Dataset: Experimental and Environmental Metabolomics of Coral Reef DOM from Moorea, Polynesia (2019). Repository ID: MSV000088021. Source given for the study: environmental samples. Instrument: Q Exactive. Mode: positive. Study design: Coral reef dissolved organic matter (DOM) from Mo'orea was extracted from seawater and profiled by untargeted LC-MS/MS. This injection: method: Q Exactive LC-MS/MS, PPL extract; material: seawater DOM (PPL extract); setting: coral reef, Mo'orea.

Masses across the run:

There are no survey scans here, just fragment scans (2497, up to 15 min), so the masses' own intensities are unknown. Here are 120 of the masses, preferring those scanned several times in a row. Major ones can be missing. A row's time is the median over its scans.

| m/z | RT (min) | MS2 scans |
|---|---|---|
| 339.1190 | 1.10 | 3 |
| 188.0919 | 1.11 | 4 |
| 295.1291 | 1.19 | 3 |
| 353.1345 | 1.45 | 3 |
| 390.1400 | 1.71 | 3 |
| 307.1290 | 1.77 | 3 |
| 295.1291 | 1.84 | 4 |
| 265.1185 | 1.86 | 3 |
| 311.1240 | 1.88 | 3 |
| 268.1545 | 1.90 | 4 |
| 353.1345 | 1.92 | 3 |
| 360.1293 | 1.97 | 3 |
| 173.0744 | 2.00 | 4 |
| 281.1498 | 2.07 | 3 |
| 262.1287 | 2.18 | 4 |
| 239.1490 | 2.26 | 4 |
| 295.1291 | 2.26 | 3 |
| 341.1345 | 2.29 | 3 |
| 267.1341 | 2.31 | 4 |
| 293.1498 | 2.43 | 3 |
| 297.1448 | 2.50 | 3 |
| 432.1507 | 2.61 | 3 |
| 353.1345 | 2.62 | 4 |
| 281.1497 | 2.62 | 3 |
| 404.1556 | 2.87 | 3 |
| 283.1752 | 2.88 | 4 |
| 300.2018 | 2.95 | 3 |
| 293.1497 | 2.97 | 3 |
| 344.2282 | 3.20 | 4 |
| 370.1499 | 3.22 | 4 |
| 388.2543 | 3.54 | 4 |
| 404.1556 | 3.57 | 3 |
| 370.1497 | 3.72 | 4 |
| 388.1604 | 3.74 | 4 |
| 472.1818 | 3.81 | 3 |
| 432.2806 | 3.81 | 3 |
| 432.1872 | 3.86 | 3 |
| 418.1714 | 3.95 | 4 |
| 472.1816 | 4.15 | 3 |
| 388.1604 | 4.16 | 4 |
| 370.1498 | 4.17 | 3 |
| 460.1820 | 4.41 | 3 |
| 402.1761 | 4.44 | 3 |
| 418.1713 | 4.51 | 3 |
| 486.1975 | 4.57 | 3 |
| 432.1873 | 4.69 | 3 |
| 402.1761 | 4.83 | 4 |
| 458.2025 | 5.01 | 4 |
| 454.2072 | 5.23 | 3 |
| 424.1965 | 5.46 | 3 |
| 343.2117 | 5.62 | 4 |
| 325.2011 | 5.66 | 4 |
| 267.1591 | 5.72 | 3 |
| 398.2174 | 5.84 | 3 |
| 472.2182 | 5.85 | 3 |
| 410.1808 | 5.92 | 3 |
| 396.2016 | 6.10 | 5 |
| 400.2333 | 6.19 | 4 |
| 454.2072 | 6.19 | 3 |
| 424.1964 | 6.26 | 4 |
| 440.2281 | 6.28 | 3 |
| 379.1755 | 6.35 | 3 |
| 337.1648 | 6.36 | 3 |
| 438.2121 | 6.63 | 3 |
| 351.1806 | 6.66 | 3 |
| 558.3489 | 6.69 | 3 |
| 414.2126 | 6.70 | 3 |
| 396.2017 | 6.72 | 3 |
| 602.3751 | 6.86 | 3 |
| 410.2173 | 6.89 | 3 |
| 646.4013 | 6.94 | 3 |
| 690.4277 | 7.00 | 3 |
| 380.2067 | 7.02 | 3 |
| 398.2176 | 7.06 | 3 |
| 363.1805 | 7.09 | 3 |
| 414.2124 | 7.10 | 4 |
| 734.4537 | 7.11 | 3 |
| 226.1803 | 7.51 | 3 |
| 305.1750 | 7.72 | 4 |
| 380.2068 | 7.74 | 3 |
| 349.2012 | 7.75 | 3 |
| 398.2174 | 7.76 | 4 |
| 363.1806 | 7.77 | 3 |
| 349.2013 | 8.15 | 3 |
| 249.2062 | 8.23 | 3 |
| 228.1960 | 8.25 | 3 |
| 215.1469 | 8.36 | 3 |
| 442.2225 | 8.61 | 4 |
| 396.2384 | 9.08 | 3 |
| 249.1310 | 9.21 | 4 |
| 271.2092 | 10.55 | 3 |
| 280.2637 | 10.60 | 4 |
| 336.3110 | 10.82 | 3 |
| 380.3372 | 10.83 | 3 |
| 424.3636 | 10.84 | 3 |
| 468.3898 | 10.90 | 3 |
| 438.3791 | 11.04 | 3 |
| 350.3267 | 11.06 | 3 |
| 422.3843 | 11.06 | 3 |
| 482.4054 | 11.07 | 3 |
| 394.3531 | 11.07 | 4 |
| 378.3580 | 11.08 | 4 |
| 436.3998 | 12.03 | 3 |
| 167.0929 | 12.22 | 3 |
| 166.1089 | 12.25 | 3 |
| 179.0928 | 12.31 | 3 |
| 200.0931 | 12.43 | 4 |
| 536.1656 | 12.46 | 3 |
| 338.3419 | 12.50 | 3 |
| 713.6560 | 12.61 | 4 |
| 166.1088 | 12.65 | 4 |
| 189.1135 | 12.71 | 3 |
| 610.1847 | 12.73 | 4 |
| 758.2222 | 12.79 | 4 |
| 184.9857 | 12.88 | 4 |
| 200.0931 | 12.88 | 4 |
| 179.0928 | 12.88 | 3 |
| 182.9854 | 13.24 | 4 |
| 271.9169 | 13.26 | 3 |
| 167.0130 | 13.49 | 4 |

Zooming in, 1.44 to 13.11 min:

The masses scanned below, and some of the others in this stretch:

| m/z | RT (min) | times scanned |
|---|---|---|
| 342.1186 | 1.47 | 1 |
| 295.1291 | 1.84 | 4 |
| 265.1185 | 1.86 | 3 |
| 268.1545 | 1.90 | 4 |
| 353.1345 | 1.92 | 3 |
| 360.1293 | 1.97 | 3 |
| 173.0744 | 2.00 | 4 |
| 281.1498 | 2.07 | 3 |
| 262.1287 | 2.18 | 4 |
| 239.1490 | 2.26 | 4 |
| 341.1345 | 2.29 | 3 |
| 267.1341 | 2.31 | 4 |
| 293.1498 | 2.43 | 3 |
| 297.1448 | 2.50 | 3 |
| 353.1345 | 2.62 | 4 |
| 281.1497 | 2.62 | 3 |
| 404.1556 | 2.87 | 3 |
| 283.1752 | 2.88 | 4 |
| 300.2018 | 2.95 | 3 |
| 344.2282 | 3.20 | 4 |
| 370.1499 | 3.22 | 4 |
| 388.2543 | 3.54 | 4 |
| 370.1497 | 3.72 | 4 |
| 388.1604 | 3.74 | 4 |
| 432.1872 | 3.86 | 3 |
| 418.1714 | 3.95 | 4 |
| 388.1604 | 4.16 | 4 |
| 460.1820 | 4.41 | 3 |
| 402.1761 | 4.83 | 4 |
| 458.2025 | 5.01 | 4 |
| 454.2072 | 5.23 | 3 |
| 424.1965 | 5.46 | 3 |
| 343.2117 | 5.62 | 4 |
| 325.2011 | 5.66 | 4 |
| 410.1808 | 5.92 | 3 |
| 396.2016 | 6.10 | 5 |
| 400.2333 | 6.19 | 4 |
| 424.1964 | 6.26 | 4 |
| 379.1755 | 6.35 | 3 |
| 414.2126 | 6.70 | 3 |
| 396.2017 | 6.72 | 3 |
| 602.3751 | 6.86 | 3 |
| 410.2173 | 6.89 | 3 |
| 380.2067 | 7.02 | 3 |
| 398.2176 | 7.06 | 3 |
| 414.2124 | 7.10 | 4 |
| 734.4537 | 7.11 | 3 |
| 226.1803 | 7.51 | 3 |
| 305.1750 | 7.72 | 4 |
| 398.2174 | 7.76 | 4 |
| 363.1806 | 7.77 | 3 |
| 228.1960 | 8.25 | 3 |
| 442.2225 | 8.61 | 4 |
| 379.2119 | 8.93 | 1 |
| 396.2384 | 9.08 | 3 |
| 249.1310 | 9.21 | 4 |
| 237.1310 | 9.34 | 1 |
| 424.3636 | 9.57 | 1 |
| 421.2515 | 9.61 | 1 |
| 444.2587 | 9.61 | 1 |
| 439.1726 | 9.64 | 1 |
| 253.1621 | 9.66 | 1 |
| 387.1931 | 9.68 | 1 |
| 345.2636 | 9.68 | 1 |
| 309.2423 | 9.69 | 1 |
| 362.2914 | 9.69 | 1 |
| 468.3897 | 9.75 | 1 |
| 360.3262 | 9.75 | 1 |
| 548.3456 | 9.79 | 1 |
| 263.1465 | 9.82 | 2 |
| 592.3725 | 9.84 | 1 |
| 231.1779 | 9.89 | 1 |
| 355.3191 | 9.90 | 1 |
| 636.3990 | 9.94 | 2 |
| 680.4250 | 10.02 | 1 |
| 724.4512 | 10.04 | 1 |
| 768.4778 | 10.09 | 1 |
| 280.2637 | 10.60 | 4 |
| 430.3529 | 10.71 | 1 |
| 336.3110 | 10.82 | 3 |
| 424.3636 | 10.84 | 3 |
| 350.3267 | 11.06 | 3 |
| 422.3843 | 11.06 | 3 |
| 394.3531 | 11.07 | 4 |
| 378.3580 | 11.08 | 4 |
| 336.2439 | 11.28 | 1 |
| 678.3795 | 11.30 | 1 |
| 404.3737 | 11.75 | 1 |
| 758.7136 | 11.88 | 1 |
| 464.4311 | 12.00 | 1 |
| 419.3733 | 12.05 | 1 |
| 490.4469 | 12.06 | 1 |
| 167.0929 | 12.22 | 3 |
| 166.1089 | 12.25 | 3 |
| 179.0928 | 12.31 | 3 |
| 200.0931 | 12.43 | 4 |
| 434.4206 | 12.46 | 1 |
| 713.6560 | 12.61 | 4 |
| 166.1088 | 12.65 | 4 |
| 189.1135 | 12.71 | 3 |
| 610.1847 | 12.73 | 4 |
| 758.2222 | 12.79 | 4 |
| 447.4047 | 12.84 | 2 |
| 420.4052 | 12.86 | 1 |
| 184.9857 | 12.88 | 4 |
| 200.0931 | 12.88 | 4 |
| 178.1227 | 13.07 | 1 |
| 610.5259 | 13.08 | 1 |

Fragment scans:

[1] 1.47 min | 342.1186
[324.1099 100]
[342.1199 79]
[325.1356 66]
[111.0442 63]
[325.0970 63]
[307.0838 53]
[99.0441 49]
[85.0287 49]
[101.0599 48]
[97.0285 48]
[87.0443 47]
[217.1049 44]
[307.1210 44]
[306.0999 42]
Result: Likely formula C15H19NO8 ([M+H]+, ion C15H20NO8+).

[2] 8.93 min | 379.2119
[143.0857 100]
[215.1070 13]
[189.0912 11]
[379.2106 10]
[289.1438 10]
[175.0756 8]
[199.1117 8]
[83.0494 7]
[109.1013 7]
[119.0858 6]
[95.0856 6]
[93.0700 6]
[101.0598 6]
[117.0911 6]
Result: The ion is C21H31O6+. A better scan would help confirm this.
Peak assignments:
  m/z 83.0494 C5H7O+
  m/z 93.0700 C7H9+
  m/z 95.0856 C7H11+
  m/z 101.0598 C5H9O2+
  m/z 109.1013 C8H13+
  m/z 117.0911 C6H13O2+
  m/z 119.0858 C9H11+
  m/z 143.0857 C11H11+
  m/z 175.0756 C11H11O2+
  m/z 189.0912 C12H13O2+ (loss of C9H18O4)
  m/z 199.1117 C14H15O+ (loss of C7H16O5)
  m/z 215.1070 C14H15O2+ (loss of C7H16O4)
  m/z 289.1438 C17H21O4+ (loss of C4H10O2)
  m/z 379.2106 C21H31O6+ (precursor)

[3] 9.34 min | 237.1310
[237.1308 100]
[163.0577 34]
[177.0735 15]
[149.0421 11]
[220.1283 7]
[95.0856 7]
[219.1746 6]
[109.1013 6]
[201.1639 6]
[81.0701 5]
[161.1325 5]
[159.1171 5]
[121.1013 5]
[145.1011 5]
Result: Likely formula C14H20OS ([M+H]+, ion C14H21OS+).
Peak assignments:
  m/z 81.0701 C6H9+ (loss of C8H12OS)
  m/z 95.0856 C7H11+ (loss of C7H10OS)
  m/z 109.1013 C8H13+ (loss of C6H8OS)
  m/z 121.1013 C9H13+ (loss of C5H8OS)
  m/z 145.1011 C11H13+ (loss of C3H8OS)
  m/z 149.0421 C9H9S+ (loss of C5H12O)
  m/z 159.1171 C12H15+ (loss of C2H6OS)
  m/z 161.1325 C12H17+ (loss of C2H4OS)
  m/z 163.0577 C10H11S+ (loss of C4H10O)
  m/z 177.0735 C11H13S+ (loss of C3H8O)
  m/z 220.1283 C14H20S+•
  m/z 237.1308 C14H21OS+ (precursor)

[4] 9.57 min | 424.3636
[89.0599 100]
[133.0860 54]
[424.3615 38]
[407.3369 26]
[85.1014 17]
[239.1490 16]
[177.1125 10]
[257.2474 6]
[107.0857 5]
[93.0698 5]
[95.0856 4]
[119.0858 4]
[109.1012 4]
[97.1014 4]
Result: [M+NH4]+ of C22H46O6; probably Laureth-5, CCCCCCCCCCCCOCCOCCOCCOCCOCCO or a near isomer. Likely class: Organooxygen compounds.
Peak assignments:
  m/z 85.1014 C6H13+
  m/z 93.0698 C7H9+
  m/z 95.0856 C7H11+
  m/z 107.0857 C8H11+
  m/z 109.1012 C8H13+
  m/z 119.0858 C9H11+
  m/z 239.1490 C10H23O6+ (loss of C12H27N)
  m/z 407.3369 C22H47O6+ (loss of NH3)
  m/z 424.3615 C22H50NO6+ (precursor)

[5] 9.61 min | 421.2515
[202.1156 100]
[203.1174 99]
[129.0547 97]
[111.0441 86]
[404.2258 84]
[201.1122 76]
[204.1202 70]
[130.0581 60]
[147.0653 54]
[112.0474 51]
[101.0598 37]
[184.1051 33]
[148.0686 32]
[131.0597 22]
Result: Probably not a sample metabolite as such: magnesium adduct ion, MgC18H39NO8+.

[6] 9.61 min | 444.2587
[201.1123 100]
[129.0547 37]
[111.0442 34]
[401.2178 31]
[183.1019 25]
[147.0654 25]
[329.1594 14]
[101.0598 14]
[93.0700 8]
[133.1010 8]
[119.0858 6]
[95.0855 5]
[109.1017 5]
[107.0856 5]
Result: Tentative composition C20H39NNaO8+. Another ion of the same compound would help confirm this.
Peak assignments:
  m/z 93.0700 C7H9+
  m/z 95.0855 C7H11+
  m/z 101.0598 C5H9O2+
  m/z 107.0856 C8H11+
  m/z 109.1017 C8H13+
  m/z 111.0442 C6H7O2+
  m/z 119.0858 C9H11+
  m/z 129.0547 C6H9O3+
  m/z 133.1010 C10H13+
  m/z 147.0654 C6H11O4+
  m/z 183.1019 C10H15O3+
  m/z 201.1123 C10H17O4+

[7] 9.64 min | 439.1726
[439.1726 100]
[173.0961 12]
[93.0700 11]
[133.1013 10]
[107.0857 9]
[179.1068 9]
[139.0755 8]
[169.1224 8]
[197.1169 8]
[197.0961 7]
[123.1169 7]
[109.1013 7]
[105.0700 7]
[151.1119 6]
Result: Likely formula C20H32O8 ([M+K]+, ion C20H32KO8+). Another ion of the same compound would help confirm this.
Peak assignments:
  m/z 93.0700 C7H9+
  m/z 105.0700 C8H9+
  m/z 107.0857 C8H11+
  m/z 109.1013 C8H13+
  m/z 123.1169 C9H15+
  m/z 133.1013 C10H13+
  m/z 139.0755 C8H11O2+
  m/z 151.1119 C10H15O+
  m/z 169.1224 C10H17O2+
  m/z 173.0961 C12H13O+
  m/z 179.1068 C11H15O2+
  m/z 197.0961 C14H13O+
  m/z 197.1169 C11H17O3+
  m/z 439.1726 C20H32KO8+ (precursor)

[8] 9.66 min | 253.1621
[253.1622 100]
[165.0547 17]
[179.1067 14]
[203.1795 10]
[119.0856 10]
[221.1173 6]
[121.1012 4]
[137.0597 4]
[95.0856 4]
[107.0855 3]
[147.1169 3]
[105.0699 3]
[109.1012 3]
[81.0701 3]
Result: Tentative composition C15H25OS+. A better scan would help confirm this.
Peak assignments:
  m/z 81.0701 C6H9+ (loss of C9H16OS)
  m/z 95.0856 C7H11+ (loss of C8H14OS)
  m/z 105.0699 C8H9+ (loss of C7H16OS)
  m/z 107.0855 C8H11+ (loss of C7H14OS)
  m/z 109.1012 C8H13+ (loss of C7H12OS)
  m/z 119.0856 C9H11+ (loss of C6H14OS)
  m/z 121.1012 C9H13+ (loss of C6H12OS)
  m/z 147.1169 C11H15+ (loss of C4H10OS)
  m/z 203.1795 C15H23+ (loss of H2OS)
  m/z 253.1622 C15H25OS+ (precursor)

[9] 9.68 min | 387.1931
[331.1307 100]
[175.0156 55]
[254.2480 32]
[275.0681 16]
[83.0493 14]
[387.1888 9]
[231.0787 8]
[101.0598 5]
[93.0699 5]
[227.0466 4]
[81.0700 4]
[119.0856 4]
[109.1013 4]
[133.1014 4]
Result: Likely formula C21H26N2O5 ([M+H]+, ion C21H27N2O5+).

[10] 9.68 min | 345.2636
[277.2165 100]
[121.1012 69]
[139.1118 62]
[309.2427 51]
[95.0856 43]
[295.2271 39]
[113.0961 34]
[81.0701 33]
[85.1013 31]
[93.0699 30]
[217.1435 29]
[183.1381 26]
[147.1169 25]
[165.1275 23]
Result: A weak lead: FA 18:1;O3 methyl ester, C19H36O5, [M+H]+.
Peak assignments:
  m/z 81.0701 C6H9+
  m/z 85.1013 C6H13+
  m/z 93.0699 C7H9+
  m/z 95.0856 C7H11+
  m/z 113.0961 C7H13O+
  m/z 121.1012 C9H13+
  m/z 139.1118 C9H15O+
  m/z 147.1169 C11H15+
  m/z 165.1275 C11H17O+
  m/z 183.1381 C11H19O2+ (loss of C8H18O3)
  m/z 217.1435 C11H21O4+ (loss of C8H16O)
  m/z 277.2165 C18H29O2+
  m/z 295.2271 C18H31O3+
  m/z 309.2427 C19H33O3+ (loss of 2 H2O)

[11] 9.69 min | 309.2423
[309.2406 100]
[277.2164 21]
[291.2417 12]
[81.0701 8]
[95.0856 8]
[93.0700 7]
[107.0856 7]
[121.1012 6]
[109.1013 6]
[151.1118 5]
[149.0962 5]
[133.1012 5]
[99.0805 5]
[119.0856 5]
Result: Comes out with scan 10, and the two masses fit one molecule, C19H36O5, as [M+H]+ there and [M+H-2H2O]+ here. Without that clue: Precursor loses CH4O to 277.2164. By mass alone: 151.1118 C10H15O+, 149.0962 C10H13O+, 133.1012 C10H13+, 121.1012 C9H13+, 119.0856 C9H11+, 109.1013 C8H13+, 107.0856 C8H11+, 99.0805 C6H11O+, 95.0856 C7H11+, 93.0700 C7H9+, 81.0701 C6H9+.

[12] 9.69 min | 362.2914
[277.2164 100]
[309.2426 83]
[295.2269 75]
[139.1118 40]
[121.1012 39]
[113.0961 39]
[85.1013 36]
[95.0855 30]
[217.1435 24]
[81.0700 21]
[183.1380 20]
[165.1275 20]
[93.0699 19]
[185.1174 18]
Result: Comes out with scan 10, and the two masses fit one molecule, C19H36O5, as [M+H]+ there and [M+NH4]+ here. Without that clue: By mass alone: 139.1118 C9H15O+, 121.1012 C9H13+, 113.0961 C7H13O+, 95.0855 C7H11+, 93.0699 C7H9+, 85.1013 C6H13+, 81.0700 C6H9+. Formula candidates: C19H40NO5+, score 0.38.

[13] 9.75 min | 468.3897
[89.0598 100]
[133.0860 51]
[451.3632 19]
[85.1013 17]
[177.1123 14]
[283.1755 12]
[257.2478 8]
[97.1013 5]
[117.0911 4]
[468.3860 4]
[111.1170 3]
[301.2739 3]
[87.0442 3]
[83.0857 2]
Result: Likely formula C24H50O7 ([M+NH4]+, ion C24H54NO7+). Likely class: Organooxygen compounds.
Peak assignments:
  m/z 85.1013 C6H13+
  m/z 97.1013 C7H13+
  m/z 257.2478 C16H33O2+
  m/z 283.1755 C12H27O7+ (loss of C12H27N)
  m/z 451.3632 C24H51O7+ (loss of NH3)
  m/z 468.3860 C24H54NO7+ (precursor)
Candidates for C24H50O7 [M+NH4]+, with the chance of each:
  Hexaethylene glycol monododecyl ether, CCCCCCCCCCCCOCCOCCOCCOCCOCCOCCO, p=0.38
  CCCCCCCCCCC(C)OCCOCCOCCOCCOCCOCCO (in silico), p=0.05
  none of these, p=0.57

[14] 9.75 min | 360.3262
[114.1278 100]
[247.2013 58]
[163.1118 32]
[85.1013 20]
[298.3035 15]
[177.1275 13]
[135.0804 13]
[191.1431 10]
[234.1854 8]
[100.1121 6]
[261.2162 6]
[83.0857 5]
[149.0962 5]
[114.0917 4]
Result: Likely formula C24H41NO ([M+H]+, ion C24H42NO+).
Peak assignments:
  m/z 83.0857 C6H11+
  m/z 85.1013 C6H13+
  m/z 100.1121 C6H14N+
  m/z 114.0917 C6H12NO+
  m/z 114.1278 C7H16N+
  m/z 135.0804 C9H11O+
  m/z 149.0962 C10H13O+
  m/z 163.1118 C11H15O+ (loss of C13H27N)
  m/z 177.1275 C12H17O+ (loss of C12H25N)
  m/z 191.1431 C13H19O+ (loss of C11H23N)
  m/z 234.1854 C15H24NO+ (loss of C9H18)

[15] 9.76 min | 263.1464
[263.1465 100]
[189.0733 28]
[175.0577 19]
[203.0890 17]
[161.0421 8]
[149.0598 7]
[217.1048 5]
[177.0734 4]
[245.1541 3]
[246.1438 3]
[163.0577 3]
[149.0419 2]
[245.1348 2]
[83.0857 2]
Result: Likely formula C16H22OS ([M+H]+, ion C16H23OS+).
Peak assignments:
  m/z 83.0857 C6H11+ (loss of C10H12OS)
  m/z 149.0419 C9H9S+ (loss of C7H14O)
  m/z 161.0421 C10H9S+ (loss of C6H14O)
  m/z 163.0577 C10H11S+ (loss of C6H12O)
  m/z 175.0577 C11H11S+ (loss of C5H12O)
  m/z 177.0734 C11H13S+ (loss of C5H10O)
  m/z 189.0733 C12H13S+ (loss of C4H10O)
  m/z 203.0890 C13H15S+ (loss of C3H8O)
  m/z 217.1048 C14H17S+ (loss of C2H6O)
  m/z 246.1438 C16H22S+•
  m/z 263.1465 C16H23OS+ (precursor)
Candidates for C16H22OS [M+H]+, with the chance of each:
  CC1(C)CCCC2(C)c3ccccc3S(=O)CC12 (in silico), p=0.11
  none of these, p=0.89

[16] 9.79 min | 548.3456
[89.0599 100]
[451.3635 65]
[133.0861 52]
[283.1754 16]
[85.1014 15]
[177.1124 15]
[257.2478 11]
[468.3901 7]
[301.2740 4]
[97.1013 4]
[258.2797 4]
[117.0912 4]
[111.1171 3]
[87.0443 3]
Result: Tentatively CCCCCCCCCCCCOCCOCCOCCOCCOCCOCCOS(=O)(=O)O or a related isomer (C24H50O10S, [M+NH4]+). Likely class: Organic sulfuric acids and derivatives.
Peak assignments:
  m/z 85.1014 C6H13+
  m/z 89.0599 C4H9O2+
  m/z 97.1013 C7H13+
  m/z 133.0861 C6H13O3+
  m/z 177.1124 C8H17O4+
  m/z 257.2478 C16H33O2+
  m/z 283.1754 C12H27O7+
  m/z 301.2740 C18H37O3+
  m/z 451.3635 C24H51O7+ (loss of H3NO3S)

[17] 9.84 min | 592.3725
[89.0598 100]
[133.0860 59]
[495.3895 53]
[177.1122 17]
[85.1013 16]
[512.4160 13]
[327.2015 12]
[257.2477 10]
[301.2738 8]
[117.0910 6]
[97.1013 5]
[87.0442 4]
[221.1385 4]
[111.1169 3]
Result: Tentatively CCCCCCCCCCCCOCCOCCOCCOCCOCCOCCOCCOS(=O)(=O)O or a related isomer (C26H54O11S, [M+NH4]+). Likely class: Organic sulfuric acids and derivatives.
Peak assignments:
  m/z 85.1013 C6H13+
  m/z 87.0442 C4H7O2+
  m/z 89.0598 C4H9O2+
  m/z 97.1013 C7H13+
  m/z 117.0910 C6H13O2+
  m/z 133.0860 C6H13O3+
  m/z 177.1122 C8H17O4+
  m/z 257.2477 C16H33O2+
  m/z 301.2738 C18H37O3+
  m/z 327.2015 C14H31O8+
  m/z 495.3895 C26H55O8+ (loss of H3NO3S)

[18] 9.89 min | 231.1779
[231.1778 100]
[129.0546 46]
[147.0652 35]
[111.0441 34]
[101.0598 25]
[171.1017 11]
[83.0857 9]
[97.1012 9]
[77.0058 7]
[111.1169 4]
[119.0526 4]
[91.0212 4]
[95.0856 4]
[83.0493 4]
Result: The ion is C13H27OS+. A better scan would help confirm this. Much of the strong signal is not assigned to this ion.

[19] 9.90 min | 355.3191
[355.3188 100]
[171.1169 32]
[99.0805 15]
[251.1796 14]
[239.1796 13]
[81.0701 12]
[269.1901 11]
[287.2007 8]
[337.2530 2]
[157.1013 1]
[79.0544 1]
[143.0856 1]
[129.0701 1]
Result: By mass alone: 99.0805 C6H11O+, 81.0701 C6H9+.

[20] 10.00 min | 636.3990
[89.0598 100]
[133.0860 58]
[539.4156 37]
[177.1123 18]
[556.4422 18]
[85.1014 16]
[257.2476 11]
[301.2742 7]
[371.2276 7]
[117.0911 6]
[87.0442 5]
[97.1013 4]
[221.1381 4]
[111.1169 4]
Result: [M+NH4]+ of C28H58O12S; probably CCCCCCCCCCCCOCCOCCOCCOCCOCCOCCOCCOCCOS(=O)(=O)O or a near isomer.
Peak assignments:
  m/z 85.1014 C6H13+
  m/z 87.0442 C4H7O2+
  m/z 89.0598 C4H9O2+
  m/z 117.0911 C6H13O2+
  m/z 133.0860 C6H13O3+
  m/z 177.1123 C8H17O4+
  m/z 257.2476 C16H33O2+
  m/z 301.2742 C18H37O3+
  m/z 371.2276 C16H35O9+
  m/z 539.4156 C28H59O9+ (loss of H3NO3S)

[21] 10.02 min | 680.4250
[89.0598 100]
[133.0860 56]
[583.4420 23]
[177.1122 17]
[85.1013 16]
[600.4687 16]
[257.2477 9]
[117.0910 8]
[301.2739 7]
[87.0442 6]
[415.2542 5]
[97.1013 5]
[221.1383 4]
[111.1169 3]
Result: Tentatively CCCCCCCCCCCCOCCOCCOCCOCCOCCOCCOCCOCCOCCOS(=O)(=O)O or a related isomer (C30H62O13S, [M+NH4]+). Likely class: Organic sulfuric acids and derivatives.
Peak assignments:
  m/z 85.1013 C6H13+
  m/z 87.0442 C4H7O2+
  m/z 89.0598 C4H9O2+
  m/z 97.1013 C7H13+
  m/z 117.0910 C6H13O2+
  m/z 133.0860 C6H13O3+
  m/z 177.1122 C8H17O4+
  m/z 257.2477 C16H33O2+
  m/z 301.2739 C18H37O3+
  m/z 415.2542 C18H39O10+
  m/z 583.4420 C30H63O10+ (loss of H3NO3S)

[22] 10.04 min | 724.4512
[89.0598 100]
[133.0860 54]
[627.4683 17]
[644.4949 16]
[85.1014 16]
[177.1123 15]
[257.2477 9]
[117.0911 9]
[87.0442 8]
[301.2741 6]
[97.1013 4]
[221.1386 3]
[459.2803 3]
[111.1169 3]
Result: Tentatively CCCCCCCCCCCCOCCOCCOCCOCCOCCOCCOCCOCCOCCOCCOS(=O)(=O)O or a related isomer (C32H66O14S, [M+NH4]+). Likely class: Organic sulfuric acids and derivatives.
Peak assignments:
  m/z 85.1014 C6H13+
  m/z 87.0442 C4H7O2+
  m/z 89.0598 C4H9O2+
  m/z 97.1013 C7H13+
  m/z 117.0911 C6H13O2+
  m/z 133.0860 C6H13O3+
  m/z 177.1123 C8H17O4+
  m/z 257.2477 C16H33O2+
  m/z 301.2741 C18H37O3+
  m/z 627.4683 C32H67O11+ (loss of H3NO3S)

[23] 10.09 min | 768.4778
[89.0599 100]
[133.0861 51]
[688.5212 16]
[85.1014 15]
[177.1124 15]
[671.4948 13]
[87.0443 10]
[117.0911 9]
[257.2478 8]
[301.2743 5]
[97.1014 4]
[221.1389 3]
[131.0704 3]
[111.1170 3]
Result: Likely formula C34H70O15S ([M+NH4]+, ion C34H74NO15S+).
Peak assignments:
  m/z 85.1014 C6H13+
  m/z 87.0443 C4H7O2+
  m/z 89.0599 C4H9O2+
  m/z 97.1014 C7H13+
  m/z 117.0911 C6H13O2+
  m/z 133.0861 C6H13O3+
  m/z 177.1124 C8H17O4+
  m/z 257.2478 C16H33O2+
  m/z 301.2743 C18H37O3+
  m/z 671.4948 C34H71O12+ (loss of H3NO3S)
Candidates for C34H70O15S [M+NH4]+, with the chance of each:
  CCCCCCCCCCCCOCCOCCOCCOCCOCCOCCOCCOCCOCCOCCOCCOS(=O)(=O)O, p=0.47
  none of these, p=0.53

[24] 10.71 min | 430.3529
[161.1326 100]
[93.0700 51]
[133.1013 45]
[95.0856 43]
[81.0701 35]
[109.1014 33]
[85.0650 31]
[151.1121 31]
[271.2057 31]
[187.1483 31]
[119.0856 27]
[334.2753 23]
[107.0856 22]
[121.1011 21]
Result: Tentative composition C24H48NO5+. Another ion of the same compound would help confirm this.
Peak assignments:
  m/z 81.0701 C6H9+
  m/z 85.0650 C5H9O+
  m/z 93.0700 C7H9+
  m/z 95.0856 C7H11+
  m/z 107.0856 C8H11+
  m/z 109.1014 C8H13+
  m/z 119.0856 C9H11+
  m/z 121.1011 C9H13+
  m/z 133.1013 C10H13+
  m/z 151.1121 C10H15O+
  m/z 161.1326 C12H17+
  m/z 187.1483 C14H19+
  m/z 334.2753 C21H36NO2+

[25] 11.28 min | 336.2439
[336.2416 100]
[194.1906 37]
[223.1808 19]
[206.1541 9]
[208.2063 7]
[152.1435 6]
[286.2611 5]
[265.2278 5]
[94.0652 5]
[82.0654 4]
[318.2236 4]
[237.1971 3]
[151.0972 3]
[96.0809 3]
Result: By mass alone: 152.1435 C10H18N+, 96.0809 C6H10N+, 94.0652 C6H8N+, 82.0654 C5H8N+.

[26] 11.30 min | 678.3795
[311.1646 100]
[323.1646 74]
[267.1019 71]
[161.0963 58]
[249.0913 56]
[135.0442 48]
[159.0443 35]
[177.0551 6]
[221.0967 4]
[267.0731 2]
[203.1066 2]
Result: Formula candidates: C43H52NO6+, score 0.56. Top candidate: [M+H]+ of C43H51NO6. Assuming C43H52NO6+: fragments: 323.1646 C21H23O3+, 311.1646 C20H23O3+, 267.1019 C17H15O3+, 249.0913 C17H13O2+, 221.0967 C16H13O+, 177.0551 C10H9O3+, 161.0963 C11H13O+, 159.0443 C10H7O2+, 135.0442 C8H7O2+.

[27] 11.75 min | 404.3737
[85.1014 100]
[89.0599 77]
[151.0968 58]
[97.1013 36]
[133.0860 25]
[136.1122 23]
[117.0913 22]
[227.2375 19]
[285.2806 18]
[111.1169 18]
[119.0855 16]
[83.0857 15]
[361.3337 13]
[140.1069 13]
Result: Tentative composition C23H50NO4+.
Peak assignments:
  m/z 83.0857 C6H11+
  m/z 85.1014 C6H13+
  m/z 97.1013 C7H13+
  m/z 111.1169 C8H15+
  m/z 117.0913 C6H13O2+
  m/z 119.0855 C9H11+
  m/z 136.1122 C9H14N+
  m/z 140.1069 C8H14NO+
  m/z 151.0968 C6H15O4+
  m/z 227.2375 C15H31O+ (loss of C8H19NO3)

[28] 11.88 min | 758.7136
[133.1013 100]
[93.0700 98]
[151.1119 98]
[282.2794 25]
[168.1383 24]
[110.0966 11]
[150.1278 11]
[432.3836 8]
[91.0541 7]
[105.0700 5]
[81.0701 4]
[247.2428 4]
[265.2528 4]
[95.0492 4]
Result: By mass alone: 168.1383 C10H18NO+, 151.1119 C10H15O+, 150.1278 C10H16N+, 133.1013 C10H13+, 110.0966 C7H12N+, 105.0700 C8H9+, 93.0700 C7H9+, 91.0541 C7H7+. Formula candidates: C48H92N3O3+, score 0.34.

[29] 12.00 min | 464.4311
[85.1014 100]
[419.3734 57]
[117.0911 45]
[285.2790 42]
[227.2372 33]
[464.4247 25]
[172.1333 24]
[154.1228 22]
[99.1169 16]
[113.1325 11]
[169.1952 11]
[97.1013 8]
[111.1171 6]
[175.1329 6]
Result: Precursor loses C2H7N to 419.3734. By mass alone: 172.1333 C9H18NO2+, 169.1952 C12H25+, 154.1228 C9H16NO+, 117.0911 C6H13O2+, 113.1325 C8H17+, 111.1171 C8H15+, 99.1169 C7H15+, 97.1013 C7H13+, 85.1014 C6H13+.

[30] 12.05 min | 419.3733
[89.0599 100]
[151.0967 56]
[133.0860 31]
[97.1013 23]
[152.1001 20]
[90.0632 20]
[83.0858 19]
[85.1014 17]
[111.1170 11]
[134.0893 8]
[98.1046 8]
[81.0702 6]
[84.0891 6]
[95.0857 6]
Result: [M+H]+ of C24H50O5; probably 2-[2-[2-(2-hexadecoxyethoxy)ethoxy]ethoxy]ethanol, CCCCCCCCCCCCCCCCOCCOCCOCCOCCO or a near isomer. Likely class: Organooxygen compounds.
Peak assignments:
  m/z 81.0702 C6H9+
  m/z 83.0858 C6H11+
  m/z 85.1014 C6H13+
  m/z 95.0857 C7H11+
  m/z 97.1013 C7H13+
  m/z 111.1170 C8H15+
  m/z 151.0967 C6H15O4+

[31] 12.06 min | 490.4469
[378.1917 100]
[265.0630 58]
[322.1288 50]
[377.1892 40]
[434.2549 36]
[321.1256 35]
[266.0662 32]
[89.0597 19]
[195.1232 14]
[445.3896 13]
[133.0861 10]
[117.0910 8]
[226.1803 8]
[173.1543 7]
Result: Likely formula C28H56O5 ([M+NH4]+, ion C28H60NO5+). Much of the strong signal is not assigned to this ion.

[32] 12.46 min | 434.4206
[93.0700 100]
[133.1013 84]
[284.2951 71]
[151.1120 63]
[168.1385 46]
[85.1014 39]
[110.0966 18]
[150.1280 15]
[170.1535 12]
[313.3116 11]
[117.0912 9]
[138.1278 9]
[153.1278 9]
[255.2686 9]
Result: By mass alone: 168.1385 C10H18NO+, 153.1278 C10H17O+, 151.1120 C10H15O+, 150.1280 C10H16N+, 138.1278 C9H16N+, 133.1013 C10H13+, 117.0912 C6H13O2+, 110.0966 C7H12N+, 93.0700 C7H9+, 85.1014 C6H13+.

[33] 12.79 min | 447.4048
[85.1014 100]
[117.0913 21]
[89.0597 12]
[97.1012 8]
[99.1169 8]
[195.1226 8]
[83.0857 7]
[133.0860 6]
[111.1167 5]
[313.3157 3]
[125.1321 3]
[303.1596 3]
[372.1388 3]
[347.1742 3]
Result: Tentatively 2-[2-[2-(2-octadecoxyethoxy)ethoxy]ethoxy]ethanol, CCCCCCCCCCCCCCCCCCOCCOCCOCCOCCO or a related isomer (C26H54O5, [M+H]+). Likely class: Organooxygen compounds.
Peak assignments:
  m/z 83.0857 C6H11+
  m/z 85.1014 C6H13+
  m/z 97.1012 C7H13+
  m/z 99.1169 C7H15+
  m/z 111.1167 C8H15+
  m/z 117.0913 C6H13O2+
  m/z 195.1226 C8H19O5+
Candidates for C26H54O5 [M+H]+, with the chance of each:
  2-[2-[2-(2-octadecoxyethoxy)ethoxy]ethoxy]ethanol, CCCCCCCCCCCCCCCCCCOCCOCCOCCOCCO, p=0.24
  1-[2-[2-[2-(2-ethoxyethoxy)ethoxy]ethoxy]ethoxy]hexadecane, CCCCCCCCCCCCCCCCOCCOCCOCCOCCOCC, p=0.05
  CCCCCCCCCCCCCCOCC(C)OCC(C)OCC(C)OCC(C)O (in silico), p=0.04
  none of these, p=0.67

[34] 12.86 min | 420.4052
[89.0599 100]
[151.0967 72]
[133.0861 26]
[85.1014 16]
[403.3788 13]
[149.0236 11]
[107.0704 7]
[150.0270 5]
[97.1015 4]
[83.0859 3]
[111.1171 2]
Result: Tentatively 2-[2-(2-octadecoxyethoxy)ethoxy]ethanol, CCCCCCCCCCCCCCCCCCOCCOCCOCCO or a related isomer (C24H50O4, [M+NH4]+). Likely class: Organooxygen compounds.
Peak assignments:
  m/z 85.1014 C6H13+
  m/z 107.0704 C4H11O3+
  m/z 151.0967 C6H15O4+
  m/z 403.3788 C24H51O4+ (loss of NH3)

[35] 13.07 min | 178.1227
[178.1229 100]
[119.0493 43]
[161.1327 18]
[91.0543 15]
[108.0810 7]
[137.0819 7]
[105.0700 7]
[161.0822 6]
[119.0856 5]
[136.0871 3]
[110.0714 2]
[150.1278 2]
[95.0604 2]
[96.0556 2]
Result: Likely formula C11H15NO ([M+H]+, ion C11H16NO+).
Peak assignments:
  m/z 91.0543 C7H7+ (loss of C4H9NO)
  m/z 105.0700 C8H9+ (loss of C3H7NO)
  m/z 108.0810 C7H10N+ (loss of C4H6O)
  m/z 119.0493 C8H7O+ (loss of C3H9N)
  m/z 119.0856 C9H11+ (loss of C2H5NO)
  m/z 150.1278 C10H16N+ (loss of CO)
  m/z 178.1229 C11H16NO+ (precursor)

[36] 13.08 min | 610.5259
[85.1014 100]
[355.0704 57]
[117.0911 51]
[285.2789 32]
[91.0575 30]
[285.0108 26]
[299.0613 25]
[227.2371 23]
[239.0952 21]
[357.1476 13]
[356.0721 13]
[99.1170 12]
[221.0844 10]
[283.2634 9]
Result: Likely formula C33H68O8 ([M+NH4]+, ion C33H72NO8+). Likely class: Organooxygen compounds. A better scan would help confirm this.
Peak assignments:
  m/z 85.1014 C6H13+
  m/z 99.1170 C7H15+
  m/z 117.0911 C6H13O2+
  m/z 227.2371 C15H31O+
  m/z 283.2634 C18H35O2+
  m/z 285.2789 C18H37O2+
Candidates for C33H68O8 [M+NH4]+, with the chance of each:
  CCCCCCCCCCCCOCC(C)OCC(C)OCC(C)OCC(C)OCC(C)OCC(C)OCC(C)O (in silico), p=0.16
  none of these, p=0.84

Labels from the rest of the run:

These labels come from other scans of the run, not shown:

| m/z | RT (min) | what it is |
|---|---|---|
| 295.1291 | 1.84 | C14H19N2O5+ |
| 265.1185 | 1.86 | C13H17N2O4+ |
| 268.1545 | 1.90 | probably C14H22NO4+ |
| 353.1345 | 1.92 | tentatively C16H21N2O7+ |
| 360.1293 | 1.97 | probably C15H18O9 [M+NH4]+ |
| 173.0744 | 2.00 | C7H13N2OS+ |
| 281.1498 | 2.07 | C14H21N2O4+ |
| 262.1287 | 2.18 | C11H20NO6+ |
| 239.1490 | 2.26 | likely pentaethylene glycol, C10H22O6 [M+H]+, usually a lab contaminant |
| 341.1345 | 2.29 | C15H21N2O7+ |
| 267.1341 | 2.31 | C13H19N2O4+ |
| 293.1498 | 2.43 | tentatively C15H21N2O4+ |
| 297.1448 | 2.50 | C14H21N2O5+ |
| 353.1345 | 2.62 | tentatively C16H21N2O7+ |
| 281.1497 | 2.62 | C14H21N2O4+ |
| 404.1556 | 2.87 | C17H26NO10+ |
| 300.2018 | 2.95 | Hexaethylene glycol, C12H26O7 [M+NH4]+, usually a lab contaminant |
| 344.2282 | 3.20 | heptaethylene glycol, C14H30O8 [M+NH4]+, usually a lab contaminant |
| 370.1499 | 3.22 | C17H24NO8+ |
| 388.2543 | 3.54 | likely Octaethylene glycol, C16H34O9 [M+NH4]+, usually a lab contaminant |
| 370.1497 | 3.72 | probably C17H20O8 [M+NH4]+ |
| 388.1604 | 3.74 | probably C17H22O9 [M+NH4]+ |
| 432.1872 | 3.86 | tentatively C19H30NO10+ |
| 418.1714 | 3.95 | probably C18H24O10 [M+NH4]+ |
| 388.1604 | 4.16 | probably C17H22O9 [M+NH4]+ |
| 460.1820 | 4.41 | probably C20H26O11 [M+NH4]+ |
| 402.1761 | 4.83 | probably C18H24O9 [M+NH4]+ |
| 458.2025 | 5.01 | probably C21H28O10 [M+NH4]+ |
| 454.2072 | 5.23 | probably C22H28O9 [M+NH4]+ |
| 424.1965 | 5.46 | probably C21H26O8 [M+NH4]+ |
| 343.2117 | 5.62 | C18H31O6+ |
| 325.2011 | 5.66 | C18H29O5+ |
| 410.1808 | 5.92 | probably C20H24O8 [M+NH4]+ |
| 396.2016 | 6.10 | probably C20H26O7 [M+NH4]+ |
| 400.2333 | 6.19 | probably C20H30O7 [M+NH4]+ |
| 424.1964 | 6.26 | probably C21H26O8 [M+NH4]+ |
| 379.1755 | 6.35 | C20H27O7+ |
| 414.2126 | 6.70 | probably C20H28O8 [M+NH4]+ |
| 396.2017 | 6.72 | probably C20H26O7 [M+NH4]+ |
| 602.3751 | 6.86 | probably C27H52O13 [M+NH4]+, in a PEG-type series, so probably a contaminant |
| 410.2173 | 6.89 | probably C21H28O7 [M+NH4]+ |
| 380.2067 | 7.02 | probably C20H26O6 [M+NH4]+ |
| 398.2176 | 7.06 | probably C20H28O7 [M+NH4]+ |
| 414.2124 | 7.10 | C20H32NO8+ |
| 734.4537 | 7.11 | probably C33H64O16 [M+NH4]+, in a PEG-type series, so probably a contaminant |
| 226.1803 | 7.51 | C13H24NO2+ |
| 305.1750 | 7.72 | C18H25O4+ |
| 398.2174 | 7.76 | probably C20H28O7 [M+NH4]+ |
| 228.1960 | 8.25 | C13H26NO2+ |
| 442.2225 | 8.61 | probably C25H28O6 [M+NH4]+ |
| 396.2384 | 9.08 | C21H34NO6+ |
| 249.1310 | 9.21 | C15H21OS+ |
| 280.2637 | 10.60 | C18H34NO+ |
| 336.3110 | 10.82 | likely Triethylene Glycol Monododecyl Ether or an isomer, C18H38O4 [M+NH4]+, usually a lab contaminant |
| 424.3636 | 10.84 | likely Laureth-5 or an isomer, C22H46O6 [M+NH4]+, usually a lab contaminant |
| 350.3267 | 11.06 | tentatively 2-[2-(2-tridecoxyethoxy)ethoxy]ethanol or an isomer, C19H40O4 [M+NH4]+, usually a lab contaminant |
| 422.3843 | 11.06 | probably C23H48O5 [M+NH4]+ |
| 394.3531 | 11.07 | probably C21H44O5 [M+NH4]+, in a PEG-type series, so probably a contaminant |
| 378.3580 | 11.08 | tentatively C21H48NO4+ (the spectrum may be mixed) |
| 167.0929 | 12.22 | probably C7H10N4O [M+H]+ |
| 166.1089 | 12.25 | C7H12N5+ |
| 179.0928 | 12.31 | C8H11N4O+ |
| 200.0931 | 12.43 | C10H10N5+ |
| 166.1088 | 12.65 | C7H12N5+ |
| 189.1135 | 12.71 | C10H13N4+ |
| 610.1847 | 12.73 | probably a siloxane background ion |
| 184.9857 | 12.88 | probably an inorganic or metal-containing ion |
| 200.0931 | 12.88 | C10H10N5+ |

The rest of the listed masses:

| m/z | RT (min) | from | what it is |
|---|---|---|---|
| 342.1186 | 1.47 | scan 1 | probably C15H19NO8 [M+H]+ |
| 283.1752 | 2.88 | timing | probably [M+H]+ of the molecule that gives 300.2018 (Hexaethylene glycol), usually a lab contaminant |
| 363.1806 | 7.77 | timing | probably [M+H-H2O]+ of the molecule that gives 398.2174 (C20H28O7) |
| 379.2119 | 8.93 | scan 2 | probably C21H31O6+ |
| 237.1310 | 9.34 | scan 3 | probably C14H20OS [M+H]+ |
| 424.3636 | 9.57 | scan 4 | likely Laureth-5 or an isomer, C22H46O6 [M+NH4]+, usually a lab contaminant |
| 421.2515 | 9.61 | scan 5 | probably a magnesium adduct ion |
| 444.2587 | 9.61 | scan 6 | tentatively C20H39NNaO8+ |
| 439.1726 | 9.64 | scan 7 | probably C20H32O8 [M+K]+ |
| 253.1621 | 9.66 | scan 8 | tentatively C15H25OS+ |
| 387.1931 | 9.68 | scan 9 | probably C21H26N2O5 [M+H]+ |
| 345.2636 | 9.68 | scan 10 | tentatively FA 18:1;O3 methyl ester, C19H36O5 [M+H]+ |
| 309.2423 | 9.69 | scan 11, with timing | probably [M+H-2H2O]+ of the molecule that gives 345.2636 (tentatively FA 18:1;O3 methyl ester) |
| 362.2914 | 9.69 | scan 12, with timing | probably [M+NH4]+ of the molecule that gives 345.2636 (tentatively FA 18:1;O3 methyl ester) |
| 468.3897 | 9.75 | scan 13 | probably C24H50O7 [M+NH4]+, in a PEG-type series, so probably a contaminant |
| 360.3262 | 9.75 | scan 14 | probably C24H41NO [M+H]+ |
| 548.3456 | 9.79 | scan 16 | tentatively CCCCCCCCCCCCOCCOCCOCCOCCOCCOCCOS(=O)(=O)O or an isomer, C24H50O10S [M+NH4]+, usually a lab contaminant |
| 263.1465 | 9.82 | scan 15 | probably C16H22OS [M+H]+ |
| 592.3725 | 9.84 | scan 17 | tentatively CCCCCCCCCCCCOCCOCCOCCOCCOCCOCCOCCOS(=O)(=O)O or an isomer, C26H54O11S [M+NH4]+, usually a lab contaminant |
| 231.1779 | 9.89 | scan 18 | probably C13H27OS+ (the spectrum may be mixed) |
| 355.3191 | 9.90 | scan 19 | no label |
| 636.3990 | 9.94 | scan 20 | likely CCCCCCCCCCCCOCCOCCOCCOCCOCCOCCOCCOCCOS(=O)(=O)O or an isomer, C28H58O12S [M+NH4]+, usually a lab contaminant |
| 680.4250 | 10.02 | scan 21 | tentatively CCCCCCCCCCCCOCCOCCOCCOCCOCCOCCOCCOCCOCCOS(=O)(=O)O or an isomer, C30H62O13S [M+NH4]+, usually a lab contaminant |
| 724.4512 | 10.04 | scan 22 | tentatively CCCCCCCCCCCCOCCOCCOCCOCCOCCOCCOCCOCCOCCOCCOS(=O)(=O)O or an isomer, C32H66O14S [M+NH4]+, usually a lab contaminant |
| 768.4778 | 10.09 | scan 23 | probably C34H70O15S [M+NH4]+, in a PEG-type series, so probably a contaminant |
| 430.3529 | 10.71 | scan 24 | tentatively C24H48NO5+ |
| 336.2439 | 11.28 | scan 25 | no label |
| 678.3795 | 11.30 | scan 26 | no label |
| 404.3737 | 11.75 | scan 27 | tentatively C23H50NO4+ |
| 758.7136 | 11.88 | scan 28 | no label |
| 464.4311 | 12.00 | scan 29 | no label |
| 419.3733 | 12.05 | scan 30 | likely 2-[2-[2-(2-hexadecoxyethoxy)ethoxy]ethoxy]ethanol or an isomer, C24H50O5 [M+H]+, usually a lab contaminant |
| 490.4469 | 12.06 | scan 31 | probably C28H56O5 [M+NH4]+ (the spectrum may be mixed) |
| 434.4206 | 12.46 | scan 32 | no label |
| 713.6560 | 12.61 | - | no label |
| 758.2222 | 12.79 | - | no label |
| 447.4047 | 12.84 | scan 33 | tentatively 2-[2-[2-(2-octadecoxyethoxy)ethoxy]ethoxy]ethanol or an isomer, C26H54O5 [M+H]+, usually a lab contaminant |
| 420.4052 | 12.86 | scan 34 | tentatively 2-[2-(2-octadecoxyethoxy)ethoxy]ethanol or an isomer, C24H50O4 [M+NH4]+, usually a lab contaminant |
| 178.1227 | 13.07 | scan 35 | probably C11H15NO [M+H]+ |
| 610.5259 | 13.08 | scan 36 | probably C33H68O8 [M+NH4]+ |

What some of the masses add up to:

- At 2.95 min, 2 masses probably come from one molecule, Hexaethylene glycol (C12H26O7), usually a lab contaminant: 300.2018 [M+NH4]+ and 283.1752 [M+H]+.
- At 7.76 min, 2 masses probably come from one molecule, C20H28O7: 398.2174 [M+NH4]+ and 363.1806 [M+H-H2O]+.
- At 9.68 min, 3 masses probably come from one molecule, tentatively FA 18:1;O3 methyl ester (C19H36O5): 345.2636 [M+H]+, 362.2914 [M+NH4]+ and 309.2423 [M+H-2H2O]+.